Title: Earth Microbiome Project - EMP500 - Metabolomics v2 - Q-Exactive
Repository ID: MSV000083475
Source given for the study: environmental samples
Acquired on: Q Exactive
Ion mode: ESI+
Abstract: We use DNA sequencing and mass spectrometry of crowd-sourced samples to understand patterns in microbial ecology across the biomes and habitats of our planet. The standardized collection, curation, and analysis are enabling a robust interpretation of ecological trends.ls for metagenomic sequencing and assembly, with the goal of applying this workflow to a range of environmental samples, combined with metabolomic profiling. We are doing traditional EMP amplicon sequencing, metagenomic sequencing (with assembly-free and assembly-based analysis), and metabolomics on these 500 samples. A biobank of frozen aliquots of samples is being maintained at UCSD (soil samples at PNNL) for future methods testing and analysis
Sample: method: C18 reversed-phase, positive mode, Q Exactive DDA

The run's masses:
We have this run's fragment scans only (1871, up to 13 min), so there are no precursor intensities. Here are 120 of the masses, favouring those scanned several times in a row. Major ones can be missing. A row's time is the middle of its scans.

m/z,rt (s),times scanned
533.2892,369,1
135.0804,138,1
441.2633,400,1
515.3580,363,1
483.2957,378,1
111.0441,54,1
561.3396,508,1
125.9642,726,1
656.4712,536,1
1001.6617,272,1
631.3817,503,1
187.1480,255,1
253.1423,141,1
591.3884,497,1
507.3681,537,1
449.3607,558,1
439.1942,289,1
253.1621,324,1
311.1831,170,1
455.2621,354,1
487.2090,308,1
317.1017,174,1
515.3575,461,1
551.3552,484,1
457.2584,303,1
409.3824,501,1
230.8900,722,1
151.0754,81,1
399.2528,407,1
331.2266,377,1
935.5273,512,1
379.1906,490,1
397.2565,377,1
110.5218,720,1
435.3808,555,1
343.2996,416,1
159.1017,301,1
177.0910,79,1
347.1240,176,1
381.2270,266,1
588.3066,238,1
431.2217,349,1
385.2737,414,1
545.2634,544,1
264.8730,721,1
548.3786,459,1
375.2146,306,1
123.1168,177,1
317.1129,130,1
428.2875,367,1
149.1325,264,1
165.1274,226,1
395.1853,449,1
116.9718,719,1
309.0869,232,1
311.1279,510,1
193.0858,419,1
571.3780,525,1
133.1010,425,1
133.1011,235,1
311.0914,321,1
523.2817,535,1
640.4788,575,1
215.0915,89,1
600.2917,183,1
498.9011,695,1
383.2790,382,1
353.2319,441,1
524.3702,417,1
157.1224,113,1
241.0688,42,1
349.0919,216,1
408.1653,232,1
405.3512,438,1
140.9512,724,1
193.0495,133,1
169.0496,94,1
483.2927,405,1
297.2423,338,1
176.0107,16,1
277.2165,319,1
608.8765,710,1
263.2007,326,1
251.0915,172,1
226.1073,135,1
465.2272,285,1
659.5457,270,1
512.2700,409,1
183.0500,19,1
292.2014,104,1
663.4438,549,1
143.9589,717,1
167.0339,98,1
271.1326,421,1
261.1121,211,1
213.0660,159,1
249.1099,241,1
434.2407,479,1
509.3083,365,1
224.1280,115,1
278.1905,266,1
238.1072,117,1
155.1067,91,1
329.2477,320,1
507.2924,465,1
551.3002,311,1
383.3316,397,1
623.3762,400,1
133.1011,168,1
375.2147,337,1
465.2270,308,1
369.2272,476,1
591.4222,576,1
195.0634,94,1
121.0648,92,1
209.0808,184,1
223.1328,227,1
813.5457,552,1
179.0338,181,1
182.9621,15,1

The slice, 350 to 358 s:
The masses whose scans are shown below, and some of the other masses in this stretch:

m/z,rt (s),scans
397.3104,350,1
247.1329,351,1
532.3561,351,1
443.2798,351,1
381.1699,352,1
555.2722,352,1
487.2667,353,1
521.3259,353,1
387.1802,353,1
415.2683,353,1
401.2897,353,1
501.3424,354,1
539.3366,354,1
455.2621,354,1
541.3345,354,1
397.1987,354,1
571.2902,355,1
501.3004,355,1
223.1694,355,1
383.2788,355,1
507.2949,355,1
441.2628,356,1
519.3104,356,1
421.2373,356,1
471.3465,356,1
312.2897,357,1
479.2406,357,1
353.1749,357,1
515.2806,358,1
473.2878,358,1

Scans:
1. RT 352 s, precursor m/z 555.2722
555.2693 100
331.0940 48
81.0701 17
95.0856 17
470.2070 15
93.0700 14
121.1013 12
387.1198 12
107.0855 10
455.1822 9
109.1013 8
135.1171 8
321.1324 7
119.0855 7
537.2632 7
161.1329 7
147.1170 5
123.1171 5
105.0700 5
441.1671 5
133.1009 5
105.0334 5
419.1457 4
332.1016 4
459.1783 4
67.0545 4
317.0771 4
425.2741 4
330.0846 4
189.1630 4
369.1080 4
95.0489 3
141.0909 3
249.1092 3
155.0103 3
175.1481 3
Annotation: Tentative composition C28H44O9P+. Another ion of the same compound would help confirm this. (p = 0.61).
Assigned peaks: m/z 67.0545 C5H7+; m/z 81.0701 C6H9+; m/z 93.0700 C7H9+; m/z 95.0489 C6H7O+; m/z 95.0856 C7H11+; m/z 105.0334 C7H5O+; m/z 105.0700 C8H9+; m/z 107.0855 C8H11+; m/z 109.1013 C8H13+; m/z 119.0855 C9H11+; m/z 123.1171 C9H15+; m/z 133.1009 C10H13+; m/z 135.1171 C10H15+; m/z 141.0909 C8H13O2+; m/z 147.1170 C11H15+; m/z 155.0103 C3H8O5P+; m/z 161.1329 C12H17+; m/z 175.1481 C13H19+; m/z 189.1630 C14H21+; m/z 321.1324 C17H21O6+; m/z 331.0940 C14H20O7P+; m/z 387.1198 C17H24O8P+; m/z 419.1457 C18H28O9P+; m/z 441.1671 C21H30O8P+; m/z 455.1822 C22H32O8P+; m/z 459.1783 C21H32O9P+; m/z 470.2070 C23H35O8P+•; m/z 555.2693 C28H44O9P+ (precursor)

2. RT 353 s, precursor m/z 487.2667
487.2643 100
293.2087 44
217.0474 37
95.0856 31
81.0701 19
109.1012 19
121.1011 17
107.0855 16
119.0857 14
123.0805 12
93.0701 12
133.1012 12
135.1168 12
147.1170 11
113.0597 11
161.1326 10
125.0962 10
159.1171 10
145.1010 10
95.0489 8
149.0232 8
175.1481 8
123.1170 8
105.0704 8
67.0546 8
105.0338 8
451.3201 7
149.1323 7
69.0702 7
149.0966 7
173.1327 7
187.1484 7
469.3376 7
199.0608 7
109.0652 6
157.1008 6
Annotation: Tentative composition C26H40NaO7+. (p = 0.68).
Assigned peaks: m/z 67.0546 C5H7+; m/z 69.0702 C5H9+; m/z 81.0701 C6H9+; m/z 93.0701 C7H9+; m/z 95.0489 C6H7O+; m/z 95.0856 C7H11+; m/z 105.0338 C7H5O+; m/z 105.0704 C8H9+; m/z 107.0855 C8H11+; m/z 109.0652 C7H9O+; m/z 109.1012 C8H13+; m/z 113.0597 C6H9O2+; m/z 119.0857 C9H11+; m/z 123.0805 C8H11O+; m/z 123.1170 C9H15+; m/z 125.0962 C8H13O+; m/z 133.1012 C10H13+; m/z 135.1168 C10H15+; m/z 145.1010 C11H13+; m/z 147.1170 C11H15+; m/z 149.0232 C8H5O3+; m/z 149.0966 C10H13O+; m/z 149.1323 C11H17+; m/z 157.1008 C12H13+; m/z 159.1171 C12H15+; m/z 161.1326 C12H17+; m/z 173.1327 C13H17+; m/z 175.1481 C13H19+; m/z 187.1484 C14H19+; m/z 199.0608 C9H11O5+; m/z 217.0474 C10H10NaO4+; m/z 293.2087 C16H30NaO3+; m/z 487.2643 C26H40NaO7+ (precursor)

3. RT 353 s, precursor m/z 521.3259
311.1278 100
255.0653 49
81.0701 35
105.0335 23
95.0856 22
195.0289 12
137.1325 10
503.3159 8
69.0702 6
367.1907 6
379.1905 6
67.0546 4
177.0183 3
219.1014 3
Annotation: Tentative composition C33H45O5+. (p = 0.59).
Assigned peaks: m/z 69.0702 C5H9+; m/z 81.0701 C6H9+; m/z 95.0856 C7H11+; m/z 105.0335 C7H5O+; m/z 137.1325 C10H17+; m/z 195.0289 C9H7O5+; m/z 255.0653 C15H11O4+; m/z 311.1278 C19H19O4+; m/z 367.1907 C23H27O4+; m/z 379.1905 C24H27O4+; m/z 503.3159 C33H43O4+

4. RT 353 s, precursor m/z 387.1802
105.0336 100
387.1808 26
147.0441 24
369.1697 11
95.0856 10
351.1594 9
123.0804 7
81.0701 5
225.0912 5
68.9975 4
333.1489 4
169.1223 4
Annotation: Ion formula C22H27O6+; adduct and structure open. (p = 0.99).
Assigned peaks: m/z 68.9975 C3HO2+; m/z 81.0701 C6H9+; m/z 95.0856 C7H11+; m/z 105.0336 C7H5O+; m/z 123.0804 C8H11O+; m/z 147.0441 C9H7O2+; m/z 225.0912 C15H13O2+; m/z 333.1489 C22H21O3+; m/z 351.1594 C22H23O4+; m/z 369.1697 C22H25O5+; m/z 387.1808 C22H27O6+ (precursor)

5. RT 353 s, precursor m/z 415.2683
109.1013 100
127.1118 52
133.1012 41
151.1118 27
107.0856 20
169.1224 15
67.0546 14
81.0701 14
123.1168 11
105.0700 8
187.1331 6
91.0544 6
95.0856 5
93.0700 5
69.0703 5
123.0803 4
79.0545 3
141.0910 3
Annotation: Likely formula C22H38O7 ([M+H]+, ion C22H39O7+). (p = 0.89).
Candidates for C22H38O7 [M+H]+, with the chance of each: CCCCCC1CC(O)CC(=O)OC(CCCCC)CC(OC(C)=O)CC(=O)O1 (in silico) (16%); something else (84%)
Assigned peaks: m/z 67.0546 C5H7+; m/z 69.0703 C5H9+; m/z 81.0701 C6H9+; m/z 91.0544 C7H7+; m/z 93.0700 C7H9+; m/z 95.0856 C7H11+; m/z 105.0700 C8H9+; m/z 107.0856 C8H11+; m/z 109.1013 C8H13+; m/z 123.1168 C9H15+; m/z 127.1118 C8H15O+; m/z 133.1012 C10H13+; m/z 151.1118 C10H15O+; m/z 169.1224 C10H17O2+; m/z 187.1331 C10H19O3+

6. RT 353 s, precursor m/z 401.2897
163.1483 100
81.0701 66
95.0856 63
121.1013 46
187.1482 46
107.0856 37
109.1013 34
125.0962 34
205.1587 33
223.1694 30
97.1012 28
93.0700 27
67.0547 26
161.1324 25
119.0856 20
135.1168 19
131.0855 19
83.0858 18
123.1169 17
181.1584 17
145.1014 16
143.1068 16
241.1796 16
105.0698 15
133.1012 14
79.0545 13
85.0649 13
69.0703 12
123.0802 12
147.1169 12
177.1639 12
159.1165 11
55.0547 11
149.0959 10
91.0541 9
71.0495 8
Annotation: Tentative composition C22H41O6+. (p = 0.80).
Assigned peaks: m/z 55.0547 C4H7+; m/z 67.0547 C5H7+; m/z 69.0703 C5H9+; m/z 71.0495 C4H7O+; m/z 79.0545 C6H7+; m/z 81.0701 C6H9+; m/z 83.0858 C6H11+; m/z 85.0649 C5H9O+; m/z 91.0541 C7H7+; m/z 93.0700 C7H9+; m/z 95.0856 C7H11+; m/z 97.1012 C7H13+; m/z 105.0698 C8H9+; m/z 107.0856 C8H11+; m/z 109.1013 C8H13+; m/z 119.0856 C9H11+; m/z 123.0802 C8H11O+; m/z 123.1169 C9H15+; m/z 125.0962 C8H13O+; m/z 131.0855 C10H11+; m/z 133.1012 C10H13+; m/z 135.1168 C10H15+; m/z 143.1068 C8H15O2+; m/z 145.1014 C11H13+; m/z 147.1169 C11H15+; m/z 149.0959 C10H13O+; m/z 159.1165 C12H15+; m/z 161.1324 C12H17+; m/z 163.1483 C12H19+; m/z 177.1639 C13H21+; m/z 181.1584 C12H21O+; m/z 187.1482 C14H19+; m/z 205.1587 C14H21O+; m/z 223.1694 C14H23O2+; m/z 241.1796 C14H25O3+

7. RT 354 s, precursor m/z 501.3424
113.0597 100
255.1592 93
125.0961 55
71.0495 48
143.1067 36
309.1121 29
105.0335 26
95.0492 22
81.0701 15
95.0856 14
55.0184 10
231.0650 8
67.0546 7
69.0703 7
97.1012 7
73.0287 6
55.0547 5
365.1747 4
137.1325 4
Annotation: Tentative composition C27H49O8+. (p = 0.76).
Candidates for C27H48O8 [M+H]+, with the chance of each: CCC1OC(=O)C(C)C(=O)C(C)C(OC(C)C)C(C)(OC(C)C)CC(C)C(=O)C(C)C(O)C1(C)O (14%); something else (86%)
Assigned peaks: m/z 55.0184 C3H3O+; m/z 55.0547 C4H7+; m/z 67.0546 C5H7+; m/z 69.0703 C5H9+; m/z 71.0495 C4H7O+; m/z 73.0287 C3H5O2+; m/z 81.0701 C6H9+; m/z 95.0492 C6H7O+; m/z 95.0856 C7H11+; m/z 97.1012 C7H13+; m/z 105.0335 C7H5O+; m/z 113.0597 C6H9O2+; m/z 125.0961 C8H13O+; m/z 143.1067 C8H15O2+; m/z 231.0650 C13H11O4+; m/z 255.1592 C14H23O4+

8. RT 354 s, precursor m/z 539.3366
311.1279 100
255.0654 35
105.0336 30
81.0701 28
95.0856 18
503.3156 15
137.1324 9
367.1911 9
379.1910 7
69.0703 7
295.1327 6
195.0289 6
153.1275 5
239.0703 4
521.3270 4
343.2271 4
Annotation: Precursor ion composition C33H47O6+; no structure assigned.
Assigned peaks: m/z 69.0703 C5H9+; m/z 81.0701 C6H9+; m/z 95.0856 C7H11+; m/z 105.0336 C7H5O+; m/z 137.1324 C10H17+; m/z 153.1275 C10H17O+; m/z 195.0289 C9H7O5+; m/z 239.0703 C15H11O3+; m/z 255.0654 C15H11O4+; m/z 295.1327 C19H19O3+; m/z 311.1279 C19H19O4+; m/z 367.1911 C23H27O4+; m/z 379.1910 C24H27O4+; m/z 503.3156 C33H43O4+

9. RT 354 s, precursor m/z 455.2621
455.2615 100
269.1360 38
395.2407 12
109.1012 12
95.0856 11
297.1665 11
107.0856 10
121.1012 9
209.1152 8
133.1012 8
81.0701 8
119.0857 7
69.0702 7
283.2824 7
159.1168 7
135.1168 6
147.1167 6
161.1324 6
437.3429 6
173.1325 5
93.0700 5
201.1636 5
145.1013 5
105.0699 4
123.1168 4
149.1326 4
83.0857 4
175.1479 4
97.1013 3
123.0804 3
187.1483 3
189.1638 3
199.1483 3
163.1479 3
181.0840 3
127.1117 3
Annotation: Mass differences fit C2H4O2 to 395.2407. By mass alone: 173.1325 C13H17+, 163.1479 C12H19+, 161.1324 C12H17+, 159.1168 C12H15+, 149.1326 C11H17+, 147.1167 C11H15+, 145.1013 C11H13+, 135.1168 C10H15+, 133.1012 C10H13+, 127.1117 C8H15O+, 123.1168 C9H15+, 123.0804 C8H11O+, 119.0857 C9H11+, 109.1012 C8H13+, 107.0856 C8H11+, 105.0699 C8H9+, 97.1013 C7H13+, 95.0856 C7H11+, 93.0700 C7H9+, 83.0857 C6H11+, 81.0701 C6H9+, 69.0702 C5H9+. Candidate ion formulas, none certain: C22H40NaO8+ 0.08. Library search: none.

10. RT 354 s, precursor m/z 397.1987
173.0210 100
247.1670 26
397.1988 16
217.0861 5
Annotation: Likely formula C22H30O5 ([M+Na]+, ion C22H30NaO5+). (p = 0.87).
Assigned peaks: m/z 173.0210 C8H6NaO3+; m/z 217.0861 C13H13O3+; m/z 247.1670 C14H24NaO2+; m/z 397.1988 C22H30NaO5+ (precursor)

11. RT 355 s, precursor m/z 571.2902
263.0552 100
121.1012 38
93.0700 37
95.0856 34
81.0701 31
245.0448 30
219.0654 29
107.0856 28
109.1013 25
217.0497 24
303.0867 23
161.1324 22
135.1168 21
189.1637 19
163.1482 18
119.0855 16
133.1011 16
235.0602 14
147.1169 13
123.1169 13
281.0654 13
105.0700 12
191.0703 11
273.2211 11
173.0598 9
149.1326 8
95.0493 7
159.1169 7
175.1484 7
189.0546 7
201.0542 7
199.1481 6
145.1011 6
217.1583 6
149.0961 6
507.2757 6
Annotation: Tentative composition C32H43O9+. (p = 0.80).
Assigned peaks: m/z 81.0701 C6H9+; m/z 93.0700 C7H9+; m/z 95.0493 C6H7O+; m/z 95.0856 C7H11+; m/z 105.0700 C8H9+; m/z 107.0856 C8H11+; m/z 109.1013 C8H13+; m/z 119.0855 C9H11+; m/z 123.1169 C9H15+; m/z 133.1011 C10H13+; m/z 135.1168 C10H15+; m/z 145.1011 C11H13+; m/z 147.1169 C11H15+; m/z 149.0961 C10H13O+; m/z 149.1326 C11H17+; m/z 159.1169 C12H15+; m/z 161.1324 C12H17+; m/z 163.1482 C12H19+; m/z 173.0598 C11H9O2+; m/z 175.1484 C13H19+; m/z 189.0546 C11H9O3+; m/z 189.1637 C14H21+; m/z 191.0703 C11H11O3+; m/z 199.1481 C15H19+; m/z 201.0542 C12H9O3+; m/z 217.0497 C12H9O4+; m/z 217.1583 C15H21O+; m/z 219.0654 C12H11O4+; m/z 235.0602 C12H11O5+; m/z 245.0448 C13H9O5+; m/z 263.0552 C13H11O6+; m/z 273.2211 C19H29O+; m/z 281.0654 C13H13O7+; m/z 303.0867 C16H15O6+; m/z 507.2757 C31H39O6+

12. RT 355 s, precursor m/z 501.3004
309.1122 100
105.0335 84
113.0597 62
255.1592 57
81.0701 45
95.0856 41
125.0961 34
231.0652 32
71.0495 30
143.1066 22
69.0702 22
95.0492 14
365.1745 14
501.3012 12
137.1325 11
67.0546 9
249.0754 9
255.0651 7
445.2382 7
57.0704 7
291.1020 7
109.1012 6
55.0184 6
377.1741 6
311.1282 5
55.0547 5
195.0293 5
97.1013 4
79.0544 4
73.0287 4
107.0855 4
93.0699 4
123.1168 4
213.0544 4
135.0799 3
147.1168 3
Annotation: Tentative composition C33H41O4+. (p = 0.80).
Assigned peaks: m/z 55.0184 C3H3O+; m/z 55.0547 C4H7+; m/z 57.0704 C4H9+; m/z 67.0546 C5H7+; m/z 69.0702 C5H9+; m/z 71.0495 C4H7O+; m/z 73.0287 C3H5O2+; m/z 79.0544 C6H7+; m/z 81.0701 C6H9+; m/z 95.0492 C6H7O+; m/z 95.0856 C7H11+; m/z 97.1013 C7H13+; m/z 105.0335 C7H5O+; m/z 109.1012 C8H13+; m/z 113.0597 C6H9O2+; m/z 125.0961 C8H13O+; m/z 137.1325 C10H17+; m/z 143.1066 C8H15O2+; m/z 231.0652 C13H11O4+; m/z 255.0651 C15H11O4+; m/z 255.1592 C14H23O4+; m/z 291.1020 C19H15O3+; m/z 309.1122 C19H17O4+; m/z 311.1282 C19H19O4+; m/z 365.1745 C23H25O4+; m/z 377.1741 C24H25O4+; m/z 445.2382 C29H33O4+; m/z 501.3012 C33H41O4+ (precursor)

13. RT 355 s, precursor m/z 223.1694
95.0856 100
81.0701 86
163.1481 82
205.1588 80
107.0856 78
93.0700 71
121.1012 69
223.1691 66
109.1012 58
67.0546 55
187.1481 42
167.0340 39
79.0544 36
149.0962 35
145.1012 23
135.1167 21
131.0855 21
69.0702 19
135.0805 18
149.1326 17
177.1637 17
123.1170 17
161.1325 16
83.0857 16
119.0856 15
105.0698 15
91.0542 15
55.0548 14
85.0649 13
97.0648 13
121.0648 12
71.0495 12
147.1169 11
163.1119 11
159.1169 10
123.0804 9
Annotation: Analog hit: 5-hydroxyculmorin | CC1(C)C(O)CCC2(C)C3C(O)CC2(C)C(O)C31 | [M+H-H2O]+ | delta -14.0157 | -CH2. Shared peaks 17, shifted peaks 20. That gives C14H23O2+. The link is tentative.
Assigned peaks: m/z 55.0548 C4H7+; m/z 67.0546 C5H7+; m/z 69.0702 C5H9+; m/z 71.0495 C4H7O+; m/z 79.0544 C6H7+; m/z 81.0701 C6H9+; m/z 83.0857 C6H11+; m/z 85.0649 C5H9O+; m/z 91.0542 C7H7+; m/z 93.0700 C7H9+; m/z 95.0856 C7H11+; m/z 97.0648 C6H9O+; m/z 105.0698 C8H9+; m/z 107.0856 C8H11+; m/z 109.1012 C8H13+; m/z 119.0856 C9H11+; m/z 121.0648 C8H9O+; m/z 123.0804 C8H11O+; m/z 123.1170 C9H15+; m/z 135.0805 C9H11O+; m/z 135.1167 C10H15+; m/z 145.1012 C11H13+; m/z 147.1169 C11H15+; m/z 149.0962 C10H13O+; m/z 149.1326 C11H17+; m/z 159.1169 C12H15+; m/z 161.1325 C12H17+; m/z 163.1119 C11H15O+; m/z 163.1481 C12H19+; m/z 177.1637 C13H21+; m/z 187.1481 C14H19+; m/z 205.1588 C14H21O+; m/z 223.1691 C14H23O2+ (precursor)

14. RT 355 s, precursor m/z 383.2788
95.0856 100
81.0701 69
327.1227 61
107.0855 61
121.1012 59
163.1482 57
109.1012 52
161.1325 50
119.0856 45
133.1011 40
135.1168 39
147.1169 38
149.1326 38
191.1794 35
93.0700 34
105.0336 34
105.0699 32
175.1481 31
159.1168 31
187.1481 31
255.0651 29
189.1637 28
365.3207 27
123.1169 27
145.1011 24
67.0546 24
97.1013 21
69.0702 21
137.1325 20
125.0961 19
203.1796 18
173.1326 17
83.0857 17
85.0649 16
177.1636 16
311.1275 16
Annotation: Likely formula C22H38O5 ([M+H]+, ion C22H39O5+). (p = 0.83).
Assigned peaks: m/z 67.0546 C5H7+; m/z 69.0702 C5H9+; m/z 81.0701 C6H9+; m/z 83.0857 C6H11+; m/z 85.0649 C5H9O+; m/z 93.0700 C7H9+; m/z 95.0856 C7H11+; m/z 97.1013 C7H13+; m/z 105.0336 C7H5O+; m/z 105.0699 C8H9+; m/z 107.0855 C8H11+; m/z 109.1012 C8H13+; m/z 119.0856 C9H11+; m/z 123.1169 C9H15+; m/z 125.0961 C8H13O+; m/z 133.1011 C10H13+; m/z 135.1168 C10H15+; m/z 137.1325 C10H17+; m/z 145.1011 C11H13+; m/z 147.1169 C11H15+; m/z 149.1326 C11H17+; m/z 159.1168 C12H15+; m/z 161.1325 C12H17+; m/z 163.1482 C12H19+; m/z 173.1326 C13H17+; m/z 175.1481 C13H19+; m/z 177.1636 C13H21+; m/z 187.1481 C14H19+; m/z 189.1637 C14H21+; m/z 191.1794 C14H23+; m/z 203.1796 C15H23+

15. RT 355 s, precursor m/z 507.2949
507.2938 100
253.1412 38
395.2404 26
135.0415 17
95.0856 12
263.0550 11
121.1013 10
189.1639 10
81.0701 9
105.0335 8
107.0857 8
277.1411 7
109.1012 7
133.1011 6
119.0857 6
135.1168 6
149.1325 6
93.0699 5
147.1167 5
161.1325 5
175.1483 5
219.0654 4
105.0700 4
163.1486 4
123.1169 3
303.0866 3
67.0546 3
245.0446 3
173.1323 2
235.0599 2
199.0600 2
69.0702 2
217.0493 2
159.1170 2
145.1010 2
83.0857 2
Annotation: Tentative composition C28H43O8+. The call may need more than this one scan. (p = 0.62).
Assigned peaks: m/z 67.0546 C5H7+; m/z 69.0702 C5H9+; m/z 81.0701 C6H9+; m/z 83.0857 C6H11+; m/z 93.0699 C7H9+; m/z 95.0856 C7H11+; m/z 105.0335 C7H5O+; m/z 105.0700 C8H9+; m/z 107.0857 C8H11+; m/z 109.1012 C8H13+; m/z 119.0857 C9H11+; m/z 123.1169 C9H15+; m/z 133.1011 C10H13+; m/z 135.1168 C10H15+; m/z 145.1010 C11H13+; m/z 147.1167 C11H15+; m/z 149.1325 C11H17+; m/z 159.1170 C12H15+; m/z 161.1325 C12H17+; m/z 163.1486 C12H19+; m/z 173.1323 C13H17+; m/z 175.1483 C13H19+; m/z 189.1639 C14H21+; m/z 199.0600 C9H11O5+; m/z 217.0493 C12H9O4+; m/z 219.0654 C12H11O4+; m/z 235.0599 C12H11O5+; m/z 245.0446 C13H9O5+; m/z 263.0550 C13H11O6+; m/z 507.2938 C28H43O8+ (precursor)

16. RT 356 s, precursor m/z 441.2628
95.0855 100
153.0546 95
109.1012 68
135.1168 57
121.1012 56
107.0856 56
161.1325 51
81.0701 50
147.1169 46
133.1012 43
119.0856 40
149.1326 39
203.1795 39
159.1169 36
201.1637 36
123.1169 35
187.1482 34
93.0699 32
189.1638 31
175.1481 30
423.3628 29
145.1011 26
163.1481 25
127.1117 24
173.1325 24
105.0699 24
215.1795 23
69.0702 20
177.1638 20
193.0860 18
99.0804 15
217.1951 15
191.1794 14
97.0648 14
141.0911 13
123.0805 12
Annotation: Ion formula C27H37O5+; adduct and structure open. (p = 0.99).
Assigned peaks: m/z 69.0702 C5H9+; m/z 81.0701 C6H9+; m/z 93.0699 C7H9+; m/z 95.0855 C7H11+; m/z 97.0648 C6H9O+; m/z 99.0804 C6H11O+; m/z 105.0699 C8H9+; m/z 107.0856 C8H11+; m/z 109.1012 C8H13+; m/z 119.0856 C9H11+; m/z 123.0805 C8H11O+; m/z 123.1169 C9H15+; m/z 127.1117 C8H15O+; m/z 133.1012 C10H13+; m/z 135.1168 C10H15+; m/z 141.0911 C8H13O2+; m/z 145.1011 C11H13+; m/z 147.1169 C11H15+; m/z 149.1326 C11H17+; m/z 153.0546 C8H9O3+; m/z 159.1169 C12H15+; m/z 161.1325 C12H17+; m/z 163.1481 C12H19+; m/z 173.1325 C13H17+; m/z 175.1481 C13H19+; m/z 177.1638 C13H21+; m/z 187.1482 C14H19+; m/z 189.1638 C14H21+; m/z 191.1794 C14H23+; m/z 193.0860 C11H13O3+; m/z 201.1637 C15H21+; m/z 203.1795 C15H23+; m/z 215.1795 C16H23+; m/z 217.1951 C16H25+

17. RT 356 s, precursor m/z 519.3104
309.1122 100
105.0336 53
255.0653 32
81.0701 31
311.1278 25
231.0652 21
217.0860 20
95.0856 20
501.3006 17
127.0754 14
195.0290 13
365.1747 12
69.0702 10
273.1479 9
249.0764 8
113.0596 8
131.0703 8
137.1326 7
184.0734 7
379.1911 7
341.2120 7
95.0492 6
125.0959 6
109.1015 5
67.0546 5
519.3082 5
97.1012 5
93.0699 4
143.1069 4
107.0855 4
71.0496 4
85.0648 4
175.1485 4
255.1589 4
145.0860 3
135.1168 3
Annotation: Tentative composition C33H43O5+. Another ion of the same compound would help confirm this. (p = 0.79).
Assigned peaks: m/z 67.0546 C5H7+; m/z 69.0702 C5H9+; m/z 81.0701 C6H9+; m/z 93.0699 C7H9+; m/z 95.0492 C6H7O+; m/z 95.0856 C7H11+; m/z 97.1012 C7H13+; m/z 105.0336 C7H5O+; m/z 109.1015 C8H13+; m/z 113.0596 C6H9O2+; m/z 125.0959 C8H13O+; m/z 127.0754 C7H11O2+; m/z 131.0703 C6H11O3+; m/z 137.1326 C10H17+; m/z 143.1069 C8H15O2+; m/z 195.0290 C9H7O5+; m/z 217.0860 C13H13O3+; m/z 231.0652 C13H11O4+; m/z 249.0764 C13H13O5+; m/z 255.0653 C15H11O4+; m/z 273.1479 C17H21O3+; m/z 309.1122 C19H17O4+; m/z 311.1278 C19H19O4+; m/z 341.2120 C22H29O3+; m/z 365.1747 C23H25O4+; m/z 379.1911 C24H27O4+; m/z 501.3006 C33H41O4+; m/z 519.3082 C33H43O5+ (precursor)

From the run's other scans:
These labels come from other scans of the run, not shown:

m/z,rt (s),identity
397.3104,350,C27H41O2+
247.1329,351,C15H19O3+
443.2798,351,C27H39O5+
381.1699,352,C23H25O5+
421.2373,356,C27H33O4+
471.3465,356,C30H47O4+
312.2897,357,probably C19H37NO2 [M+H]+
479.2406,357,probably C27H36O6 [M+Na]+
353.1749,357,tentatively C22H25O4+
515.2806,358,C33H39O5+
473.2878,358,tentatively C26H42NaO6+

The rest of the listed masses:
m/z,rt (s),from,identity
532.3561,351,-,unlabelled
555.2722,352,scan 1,tentatively C28H44O9P+
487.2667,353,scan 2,tentatively C26H40NaO7+
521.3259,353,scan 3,tentatively C33H45O5+
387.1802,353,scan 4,C22H27O6+
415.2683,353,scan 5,probably C22H38O7 [M+H]+
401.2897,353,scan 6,tentatively C22H41O6+
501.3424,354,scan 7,tentatively C27H49O8+
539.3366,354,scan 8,C33H47O6+
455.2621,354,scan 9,unlabelled
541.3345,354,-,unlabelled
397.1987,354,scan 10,probably C22H30O5 [M+Na]+
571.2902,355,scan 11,tentatively C32H43O9+
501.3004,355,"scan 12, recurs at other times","tentatively C33H41O4+ (perhaps background, or a peak's tail)"
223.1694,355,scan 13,C14H23O2+
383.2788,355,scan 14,probably C22H38O5 [M+H]+
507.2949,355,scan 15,tentatively C28H43O8+
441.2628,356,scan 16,C27H37O5+
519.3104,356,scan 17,tentatively C33H43O5+